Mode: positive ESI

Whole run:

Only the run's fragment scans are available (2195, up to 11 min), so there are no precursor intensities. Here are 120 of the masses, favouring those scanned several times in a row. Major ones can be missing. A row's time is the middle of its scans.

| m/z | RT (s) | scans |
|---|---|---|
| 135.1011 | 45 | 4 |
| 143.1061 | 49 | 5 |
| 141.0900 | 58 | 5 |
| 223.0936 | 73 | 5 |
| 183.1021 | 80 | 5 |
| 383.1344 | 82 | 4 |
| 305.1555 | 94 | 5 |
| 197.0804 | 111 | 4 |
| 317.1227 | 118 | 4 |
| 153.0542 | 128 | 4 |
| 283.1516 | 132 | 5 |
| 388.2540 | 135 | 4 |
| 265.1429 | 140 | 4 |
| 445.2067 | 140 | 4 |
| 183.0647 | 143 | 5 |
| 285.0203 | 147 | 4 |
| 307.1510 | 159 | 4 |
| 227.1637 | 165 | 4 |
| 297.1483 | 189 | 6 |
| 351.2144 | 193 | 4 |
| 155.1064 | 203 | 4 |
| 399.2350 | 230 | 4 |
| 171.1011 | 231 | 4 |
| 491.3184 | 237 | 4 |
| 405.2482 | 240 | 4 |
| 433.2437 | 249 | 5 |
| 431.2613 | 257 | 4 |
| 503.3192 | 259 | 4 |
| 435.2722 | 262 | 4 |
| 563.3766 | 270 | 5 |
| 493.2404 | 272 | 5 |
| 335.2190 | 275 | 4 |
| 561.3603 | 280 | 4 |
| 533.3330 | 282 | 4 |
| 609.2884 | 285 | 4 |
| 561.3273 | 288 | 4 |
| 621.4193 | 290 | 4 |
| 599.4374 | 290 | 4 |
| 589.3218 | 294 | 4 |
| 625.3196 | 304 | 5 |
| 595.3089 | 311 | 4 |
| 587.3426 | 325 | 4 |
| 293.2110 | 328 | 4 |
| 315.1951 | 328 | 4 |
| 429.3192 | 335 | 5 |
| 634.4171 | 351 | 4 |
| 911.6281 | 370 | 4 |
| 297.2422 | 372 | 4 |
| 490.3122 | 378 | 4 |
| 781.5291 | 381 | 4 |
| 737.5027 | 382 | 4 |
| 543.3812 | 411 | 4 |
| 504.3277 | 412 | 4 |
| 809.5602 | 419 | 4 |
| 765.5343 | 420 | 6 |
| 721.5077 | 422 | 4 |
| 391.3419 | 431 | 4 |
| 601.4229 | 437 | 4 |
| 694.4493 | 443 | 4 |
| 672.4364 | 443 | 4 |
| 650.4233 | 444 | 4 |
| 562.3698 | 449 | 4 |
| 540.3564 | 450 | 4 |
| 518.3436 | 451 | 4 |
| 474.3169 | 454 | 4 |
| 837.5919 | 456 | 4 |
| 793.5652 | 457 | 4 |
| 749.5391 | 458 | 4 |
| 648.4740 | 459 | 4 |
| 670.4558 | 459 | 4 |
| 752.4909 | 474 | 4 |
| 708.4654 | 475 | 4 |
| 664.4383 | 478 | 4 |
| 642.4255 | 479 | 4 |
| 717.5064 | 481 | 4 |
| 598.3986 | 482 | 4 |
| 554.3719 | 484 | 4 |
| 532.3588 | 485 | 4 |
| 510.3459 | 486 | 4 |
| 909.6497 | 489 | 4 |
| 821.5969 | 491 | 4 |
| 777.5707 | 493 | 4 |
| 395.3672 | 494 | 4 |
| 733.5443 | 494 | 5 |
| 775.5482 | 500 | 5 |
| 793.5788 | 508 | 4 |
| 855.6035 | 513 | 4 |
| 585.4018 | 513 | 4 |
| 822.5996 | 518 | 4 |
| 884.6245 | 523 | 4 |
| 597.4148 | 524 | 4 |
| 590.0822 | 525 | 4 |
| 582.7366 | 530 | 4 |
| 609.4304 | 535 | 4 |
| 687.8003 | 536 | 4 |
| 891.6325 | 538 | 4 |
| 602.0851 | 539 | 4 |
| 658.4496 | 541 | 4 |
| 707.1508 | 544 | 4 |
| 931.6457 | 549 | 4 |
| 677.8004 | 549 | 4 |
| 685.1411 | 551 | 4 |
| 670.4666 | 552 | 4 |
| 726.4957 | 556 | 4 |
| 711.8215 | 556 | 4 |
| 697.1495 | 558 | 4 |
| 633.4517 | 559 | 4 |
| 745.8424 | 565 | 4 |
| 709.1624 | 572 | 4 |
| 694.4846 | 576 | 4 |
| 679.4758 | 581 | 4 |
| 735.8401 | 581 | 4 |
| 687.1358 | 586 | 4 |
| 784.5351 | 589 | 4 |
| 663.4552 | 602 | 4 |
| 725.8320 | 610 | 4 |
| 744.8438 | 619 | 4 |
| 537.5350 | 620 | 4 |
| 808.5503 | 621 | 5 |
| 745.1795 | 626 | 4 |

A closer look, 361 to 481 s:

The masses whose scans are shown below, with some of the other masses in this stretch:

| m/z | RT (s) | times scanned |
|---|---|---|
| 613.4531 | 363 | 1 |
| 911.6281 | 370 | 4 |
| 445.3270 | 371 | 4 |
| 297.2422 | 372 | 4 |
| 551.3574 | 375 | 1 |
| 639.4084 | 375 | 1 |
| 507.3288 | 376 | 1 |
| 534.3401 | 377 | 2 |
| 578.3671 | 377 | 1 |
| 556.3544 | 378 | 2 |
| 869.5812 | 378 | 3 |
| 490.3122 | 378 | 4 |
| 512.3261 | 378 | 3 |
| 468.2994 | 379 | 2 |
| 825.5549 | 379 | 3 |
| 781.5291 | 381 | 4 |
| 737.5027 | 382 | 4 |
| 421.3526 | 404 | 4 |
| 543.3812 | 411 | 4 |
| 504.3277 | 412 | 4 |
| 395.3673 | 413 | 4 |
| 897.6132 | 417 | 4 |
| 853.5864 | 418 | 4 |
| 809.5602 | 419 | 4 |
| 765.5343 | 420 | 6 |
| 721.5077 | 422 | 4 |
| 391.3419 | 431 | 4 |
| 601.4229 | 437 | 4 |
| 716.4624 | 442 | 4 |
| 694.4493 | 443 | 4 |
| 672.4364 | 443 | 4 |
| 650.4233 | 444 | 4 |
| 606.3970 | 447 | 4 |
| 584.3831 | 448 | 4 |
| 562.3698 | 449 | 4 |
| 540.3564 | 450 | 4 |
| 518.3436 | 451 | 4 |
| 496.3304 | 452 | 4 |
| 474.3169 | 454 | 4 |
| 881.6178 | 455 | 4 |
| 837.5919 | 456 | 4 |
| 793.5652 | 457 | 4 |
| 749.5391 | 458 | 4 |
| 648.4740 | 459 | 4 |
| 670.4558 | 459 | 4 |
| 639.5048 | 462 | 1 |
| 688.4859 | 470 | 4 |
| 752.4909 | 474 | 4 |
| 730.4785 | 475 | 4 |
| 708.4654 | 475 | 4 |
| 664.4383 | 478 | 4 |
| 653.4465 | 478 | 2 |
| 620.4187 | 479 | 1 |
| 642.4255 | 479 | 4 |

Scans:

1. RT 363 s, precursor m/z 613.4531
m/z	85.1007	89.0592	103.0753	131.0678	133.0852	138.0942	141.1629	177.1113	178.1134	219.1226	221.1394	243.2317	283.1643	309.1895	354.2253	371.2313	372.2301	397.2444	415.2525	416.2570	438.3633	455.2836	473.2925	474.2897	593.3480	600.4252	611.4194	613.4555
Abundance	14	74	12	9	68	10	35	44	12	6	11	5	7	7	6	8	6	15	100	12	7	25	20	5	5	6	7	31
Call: C31H65O11+; most likely C31H64O11 as [M+H]+. No structure assigned. Estimated probability 0.92. Class: Organooxygen compounds.
Peak formulas, by exact mass: 85.1007 C6H13+; 89.0592 C4H9O2+; 103.0753 C5H11O2+; 133.0852 C6H13O3+; 141.1629 C10H21+; 177.1113 C8H17O4+; 219.1226 C10H19O5+; 243.2317 C15H31O2+; 309.1895 C14H29O7+; 415.2525 C18H39O10+; 455.2836 C21H43O10+; 473.2925 C21H45O11+; 613.4555 C31H65O11+ precursor

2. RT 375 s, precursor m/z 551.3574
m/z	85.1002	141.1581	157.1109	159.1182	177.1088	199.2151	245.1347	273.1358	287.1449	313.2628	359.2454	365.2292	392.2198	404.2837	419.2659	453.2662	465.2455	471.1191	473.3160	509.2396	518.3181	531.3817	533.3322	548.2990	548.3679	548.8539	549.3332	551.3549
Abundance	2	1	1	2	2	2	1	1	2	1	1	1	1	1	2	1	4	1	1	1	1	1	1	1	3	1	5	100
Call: Small ions: 85.1002 C6H13+.

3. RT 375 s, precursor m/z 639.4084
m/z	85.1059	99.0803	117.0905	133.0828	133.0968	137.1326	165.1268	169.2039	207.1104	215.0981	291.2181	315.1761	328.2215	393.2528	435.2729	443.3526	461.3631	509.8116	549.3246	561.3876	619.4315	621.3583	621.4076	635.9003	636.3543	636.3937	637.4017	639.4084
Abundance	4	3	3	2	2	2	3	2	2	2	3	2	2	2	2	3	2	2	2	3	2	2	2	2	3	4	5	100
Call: Ion formula probably C33H60NaO10+. This scan alone may not settle the call.

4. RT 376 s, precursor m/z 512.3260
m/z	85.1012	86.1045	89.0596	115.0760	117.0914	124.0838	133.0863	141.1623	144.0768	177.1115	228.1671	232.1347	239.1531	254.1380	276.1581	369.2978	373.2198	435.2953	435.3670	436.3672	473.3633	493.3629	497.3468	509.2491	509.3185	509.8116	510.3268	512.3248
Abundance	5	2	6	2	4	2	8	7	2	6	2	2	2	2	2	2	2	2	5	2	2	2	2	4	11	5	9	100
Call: Small ions: 133.0863 C6H13O3+, 117.0914 C6H13O2+, 89.0596 C4H9O2+, 85.1012 C6H13+. Often a marker: 133.0863 (polyethylene glycol unit), 89.0596 (polyethylene glycol unit); isomers are possible.

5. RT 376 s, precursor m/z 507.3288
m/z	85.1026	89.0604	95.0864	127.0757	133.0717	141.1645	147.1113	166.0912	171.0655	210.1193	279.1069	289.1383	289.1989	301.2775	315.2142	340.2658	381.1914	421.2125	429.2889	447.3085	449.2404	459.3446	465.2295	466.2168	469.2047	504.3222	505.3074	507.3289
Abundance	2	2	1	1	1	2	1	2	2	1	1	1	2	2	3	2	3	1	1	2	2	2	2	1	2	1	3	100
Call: Ion formula probably C29H47O7+. This scan alone may not settle the call.

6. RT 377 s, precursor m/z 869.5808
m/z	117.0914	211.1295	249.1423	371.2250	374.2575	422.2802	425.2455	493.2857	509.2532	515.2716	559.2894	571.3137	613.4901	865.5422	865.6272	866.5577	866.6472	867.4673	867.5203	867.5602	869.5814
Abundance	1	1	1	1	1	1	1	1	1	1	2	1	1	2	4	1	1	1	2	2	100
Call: Ion formula probably C42H86NaO16+. Another ion of the same compound would help confirm this.

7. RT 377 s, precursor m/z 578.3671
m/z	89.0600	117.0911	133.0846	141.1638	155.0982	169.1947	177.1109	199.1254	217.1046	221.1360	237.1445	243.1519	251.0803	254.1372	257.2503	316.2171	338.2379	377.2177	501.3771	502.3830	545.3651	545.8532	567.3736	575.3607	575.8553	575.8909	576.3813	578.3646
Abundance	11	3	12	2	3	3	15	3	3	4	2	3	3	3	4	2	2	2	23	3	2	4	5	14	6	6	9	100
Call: Small ions: 169.1947 C12H25+, 141.1638 C10H21+, 117.0911 C6H13O2+, 89.0600 C4H9O2+. Often a marker: 89.0600 (polyethylene glycol unit); isomers are possible.

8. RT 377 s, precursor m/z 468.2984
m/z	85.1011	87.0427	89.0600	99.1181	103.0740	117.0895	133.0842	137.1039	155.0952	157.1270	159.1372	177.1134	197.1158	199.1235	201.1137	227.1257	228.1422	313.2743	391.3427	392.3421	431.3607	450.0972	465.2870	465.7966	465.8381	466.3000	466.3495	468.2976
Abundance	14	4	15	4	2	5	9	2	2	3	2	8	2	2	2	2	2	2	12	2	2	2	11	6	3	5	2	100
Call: Small ions: 89.0600 C4H9O2+, 85.1011 C6H13+. Often a marker: 89.0600 (polyethylene glycol unit); isomers are possible.

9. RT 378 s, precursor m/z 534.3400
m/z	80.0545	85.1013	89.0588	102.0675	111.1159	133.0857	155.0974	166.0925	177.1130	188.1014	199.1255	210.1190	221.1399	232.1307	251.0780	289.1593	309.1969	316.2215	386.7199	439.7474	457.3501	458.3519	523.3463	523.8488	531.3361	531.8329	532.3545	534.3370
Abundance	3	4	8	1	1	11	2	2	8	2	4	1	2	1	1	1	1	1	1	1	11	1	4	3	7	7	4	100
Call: Small ions: 133.0857 C6H13O3+, 111.1159 C8H15+, 89.0588 C4H9O2+, 85.1013 C6H13+. Often a marker: 133.0857 (polyethylene glycol unit), 89.0588 (polyethylene glycol unit); isomers are possible.

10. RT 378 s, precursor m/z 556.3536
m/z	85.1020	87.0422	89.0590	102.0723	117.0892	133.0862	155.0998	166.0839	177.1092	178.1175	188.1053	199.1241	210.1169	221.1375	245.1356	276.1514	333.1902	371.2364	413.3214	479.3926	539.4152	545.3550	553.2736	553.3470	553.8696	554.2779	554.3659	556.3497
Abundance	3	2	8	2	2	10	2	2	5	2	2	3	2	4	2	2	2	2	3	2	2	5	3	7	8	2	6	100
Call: Small ions: 133.0862 C6H13O3+, 89.0590 C4H9O2+. Often a marker: 133.0862 (polyethylene glycol unit), 89.0590 (polyethylene glycol unit); isomers are possible.

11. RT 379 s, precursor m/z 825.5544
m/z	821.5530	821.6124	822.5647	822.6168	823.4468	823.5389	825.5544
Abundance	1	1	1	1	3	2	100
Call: Ion formula probably C40H82NaO15+. Another ion of the same compound would help confirm this.

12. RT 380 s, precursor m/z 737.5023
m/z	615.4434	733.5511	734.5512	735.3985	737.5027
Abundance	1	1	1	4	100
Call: Composition C36H74NaO13+; not identified further. Another ion of the same compound would help confirm this.

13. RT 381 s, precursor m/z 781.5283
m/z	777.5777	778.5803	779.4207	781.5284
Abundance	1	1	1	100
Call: Ion formula probably C38H78NaO14+. Another ion of the same compound would help confirm this.

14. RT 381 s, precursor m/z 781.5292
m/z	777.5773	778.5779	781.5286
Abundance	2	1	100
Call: Ion formula probably C38H78NaO14+. Another ion of the same compound would help confirm this.

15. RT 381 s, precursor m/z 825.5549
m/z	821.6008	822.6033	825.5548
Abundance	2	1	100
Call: Ion formula probably C40H82NaO15+. Another ion of the same compound would help confirm this.

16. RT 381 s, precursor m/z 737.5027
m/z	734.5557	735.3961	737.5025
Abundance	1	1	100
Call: Ion formula probably C36H74NaO13+. This scan alone may not settle the call.

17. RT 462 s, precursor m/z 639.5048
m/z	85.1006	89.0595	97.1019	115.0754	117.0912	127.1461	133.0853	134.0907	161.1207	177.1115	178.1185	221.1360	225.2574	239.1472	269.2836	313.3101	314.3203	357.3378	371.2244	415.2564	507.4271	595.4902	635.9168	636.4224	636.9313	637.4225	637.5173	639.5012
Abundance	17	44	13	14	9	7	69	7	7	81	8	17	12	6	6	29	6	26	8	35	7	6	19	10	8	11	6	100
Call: C34H71O10+; most likely C34H70O10 as [M+H]+. No structure assigned. Estimated probability 0.92. Class: Organooxygen compounds.
Peak formulas, by exact mass: 85.1006 C6H13+; 115.0754 C6H11O2+; 117.0912 C6H13O2+; 225.2574 C16H33+; 239.1472 C10H23O6+; 269.2836 C18H37O+; 313.3101 C20H41O2+; 639.5012 C34H71O10+ precursor
Chance of each structure for C34H70O10 [M+H]+: CCCCCCCCCCCCCCCCOCCOCCOCCOCCOCCOCCOCCOCCOCCO: 45%; something else: 55%

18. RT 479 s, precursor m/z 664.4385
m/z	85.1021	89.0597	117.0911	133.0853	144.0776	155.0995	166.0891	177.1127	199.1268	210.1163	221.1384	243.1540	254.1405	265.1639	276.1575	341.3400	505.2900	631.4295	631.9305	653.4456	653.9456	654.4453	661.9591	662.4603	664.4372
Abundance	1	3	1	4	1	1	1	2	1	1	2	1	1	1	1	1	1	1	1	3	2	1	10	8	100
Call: Small ions: 133.0853 C6H13O3+, 117.0911 C6H13O2+, 89.0597 C4H9O2+. Often a marker: 133.0853 (polyethylene glycol unit), 89.0597 (polyethylene glycol unit); isomers are possible.

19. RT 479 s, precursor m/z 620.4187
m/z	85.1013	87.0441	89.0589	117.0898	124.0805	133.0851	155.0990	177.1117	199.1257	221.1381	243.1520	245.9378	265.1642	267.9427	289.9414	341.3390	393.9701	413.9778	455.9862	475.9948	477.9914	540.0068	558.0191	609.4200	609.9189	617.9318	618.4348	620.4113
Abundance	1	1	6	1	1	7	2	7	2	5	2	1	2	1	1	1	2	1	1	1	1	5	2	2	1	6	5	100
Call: Small ions: 89.0589 C4H9O2+, 87.0441 C4H7O2+, 85.1013 C6H13+. Often a marker: 89.0589 (polyethylene glycol unit); isomers are possible.

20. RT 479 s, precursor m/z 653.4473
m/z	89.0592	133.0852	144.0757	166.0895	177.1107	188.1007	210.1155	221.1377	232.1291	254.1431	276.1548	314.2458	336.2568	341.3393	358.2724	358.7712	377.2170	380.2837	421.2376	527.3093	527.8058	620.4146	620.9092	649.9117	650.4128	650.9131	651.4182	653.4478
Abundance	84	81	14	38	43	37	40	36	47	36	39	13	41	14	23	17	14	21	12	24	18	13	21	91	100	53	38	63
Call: Small ions: 144.0757 C5H10N3O2+, 89.0592 C4H9O2+. Often a marker: 89.0592 (polyethylene glycol unit); isomers are possible.

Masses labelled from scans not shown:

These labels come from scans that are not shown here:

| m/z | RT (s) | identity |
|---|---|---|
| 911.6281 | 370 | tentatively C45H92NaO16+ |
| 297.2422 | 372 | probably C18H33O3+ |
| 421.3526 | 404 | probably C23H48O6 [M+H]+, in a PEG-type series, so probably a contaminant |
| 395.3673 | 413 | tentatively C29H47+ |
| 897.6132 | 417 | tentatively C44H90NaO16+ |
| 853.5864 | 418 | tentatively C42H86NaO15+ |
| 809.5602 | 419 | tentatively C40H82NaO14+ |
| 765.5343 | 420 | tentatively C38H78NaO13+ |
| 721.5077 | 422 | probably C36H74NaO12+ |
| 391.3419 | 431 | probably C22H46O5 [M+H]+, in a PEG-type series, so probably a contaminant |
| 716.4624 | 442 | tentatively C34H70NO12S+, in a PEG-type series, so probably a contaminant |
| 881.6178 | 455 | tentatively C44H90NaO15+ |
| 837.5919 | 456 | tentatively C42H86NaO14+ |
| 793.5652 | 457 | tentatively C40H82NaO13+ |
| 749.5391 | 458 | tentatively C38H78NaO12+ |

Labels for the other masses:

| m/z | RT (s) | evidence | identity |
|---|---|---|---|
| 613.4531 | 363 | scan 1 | probably C31H64O11 [M+H]+ |
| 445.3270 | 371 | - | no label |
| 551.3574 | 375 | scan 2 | no label |
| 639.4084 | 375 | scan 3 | tentatively C33H60NaO10+ |
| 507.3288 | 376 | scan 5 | tentatively C29H47O7+ |
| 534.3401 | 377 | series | probably a PEG-type polymer or detergent, one of a series 44.026 Da apart in neutral mass |
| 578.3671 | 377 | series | probably a PEG-type polymer or detergent, one of a series 44.026 Da apart in neutral mass |
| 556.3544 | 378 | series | probably a PEG-type polymer or detergent, one of a series 44.026 Da apart in neutral mass |
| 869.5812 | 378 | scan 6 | tentatively C42H86NaO16+, in a PEG-type series, so probably a contaminant |
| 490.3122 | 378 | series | probably a PEG-type polymer or detergent, one of a series 44.026 Da apart in neutral mass |
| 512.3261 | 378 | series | probably a PEG-type polymer or detergent, one of a series 44.026 Da apart in neutral mass |
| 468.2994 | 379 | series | probably a PEG-type polymer or detergent, one of a series 44.026 Da apart in neutral mass |
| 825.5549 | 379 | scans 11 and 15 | tentatively C40H82NaO15+, in a PEG-type series, so probably a contaminant |
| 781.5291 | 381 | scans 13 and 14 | tentatively C38H78NaO14+, in a PEG-type series, so probably a contaminant |
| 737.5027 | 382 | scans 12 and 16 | probably C36H74NaO13+, in a PEG-type series, so probably a contaminant |
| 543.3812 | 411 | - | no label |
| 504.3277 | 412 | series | probably a PEG-type polymer or detergent, one of a series 44.026 Da apart in neutral mass |
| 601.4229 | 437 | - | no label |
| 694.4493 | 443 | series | probably a PEG-type polymer or detergent, one of a series 44.026 Da apart in neutral mass |
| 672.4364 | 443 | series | probably a PEG-type polymer or detergent, one of a series 44.026 Da apart in neutral mass |
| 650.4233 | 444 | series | probably a PEG-type polymer or detergent, one of a series 44.026 Da apart in neutral mass |
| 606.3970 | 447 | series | probably a PEG-type polymer or detergent, one of a series 44.026 Da apart in neutral mass |
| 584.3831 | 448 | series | probably a PEG-type polymer or detergent, one of a series 44.026 Da apart in neutral mass |
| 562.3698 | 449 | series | probably a PEG-type polymer or detergent, one of a series 44.026 Da apart in neutral mass |
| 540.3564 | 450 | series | probably a PEG-type polymer or detergent, one of a series 44.026 Da apart in neutral mass |
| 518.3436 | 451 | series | probably a PEG-type polymer or detergent, one of a series 44.026 Da apart in neutral mass |
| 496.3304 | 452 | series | probably a PEG-type polymer or detergent, one of a series 44.026 Da apart in neutral mass |
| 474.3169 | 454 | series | probably a PEG-type polymer or detergent, one of a series 44.026 Da apart in neutral mass |
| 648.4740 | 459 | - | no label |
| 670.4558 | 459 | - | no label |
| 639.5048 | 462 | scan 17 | probably C34H70O10 [M+H]+ |
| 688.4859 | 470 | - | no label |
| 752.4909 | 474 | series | probably a PEG-type polymer or detergent, one of a series 44.026 Da apart in neutral mass |
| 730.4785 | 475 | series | probably a PEG-type polymer or detergent, one of a series 44.026 Da apart in neutral mass |
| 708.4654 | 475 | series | probably a PEG-type polymer or detergent, one of a series 44.026 Da apart in neutral mass |
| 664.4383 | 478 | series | probably a PEG-type polymer or detergent, one of a series 44.026 Da apart in neutral mass |
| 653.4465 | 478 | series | probably a PEG-type polymer or detergent, one of a series 44.026 Da apart in neutral mass |
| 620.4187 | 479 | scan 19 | no label |
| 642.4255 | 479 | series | probably a PEG-type polymer or detergent, one of a series 44.026 Da apart in neutral mass |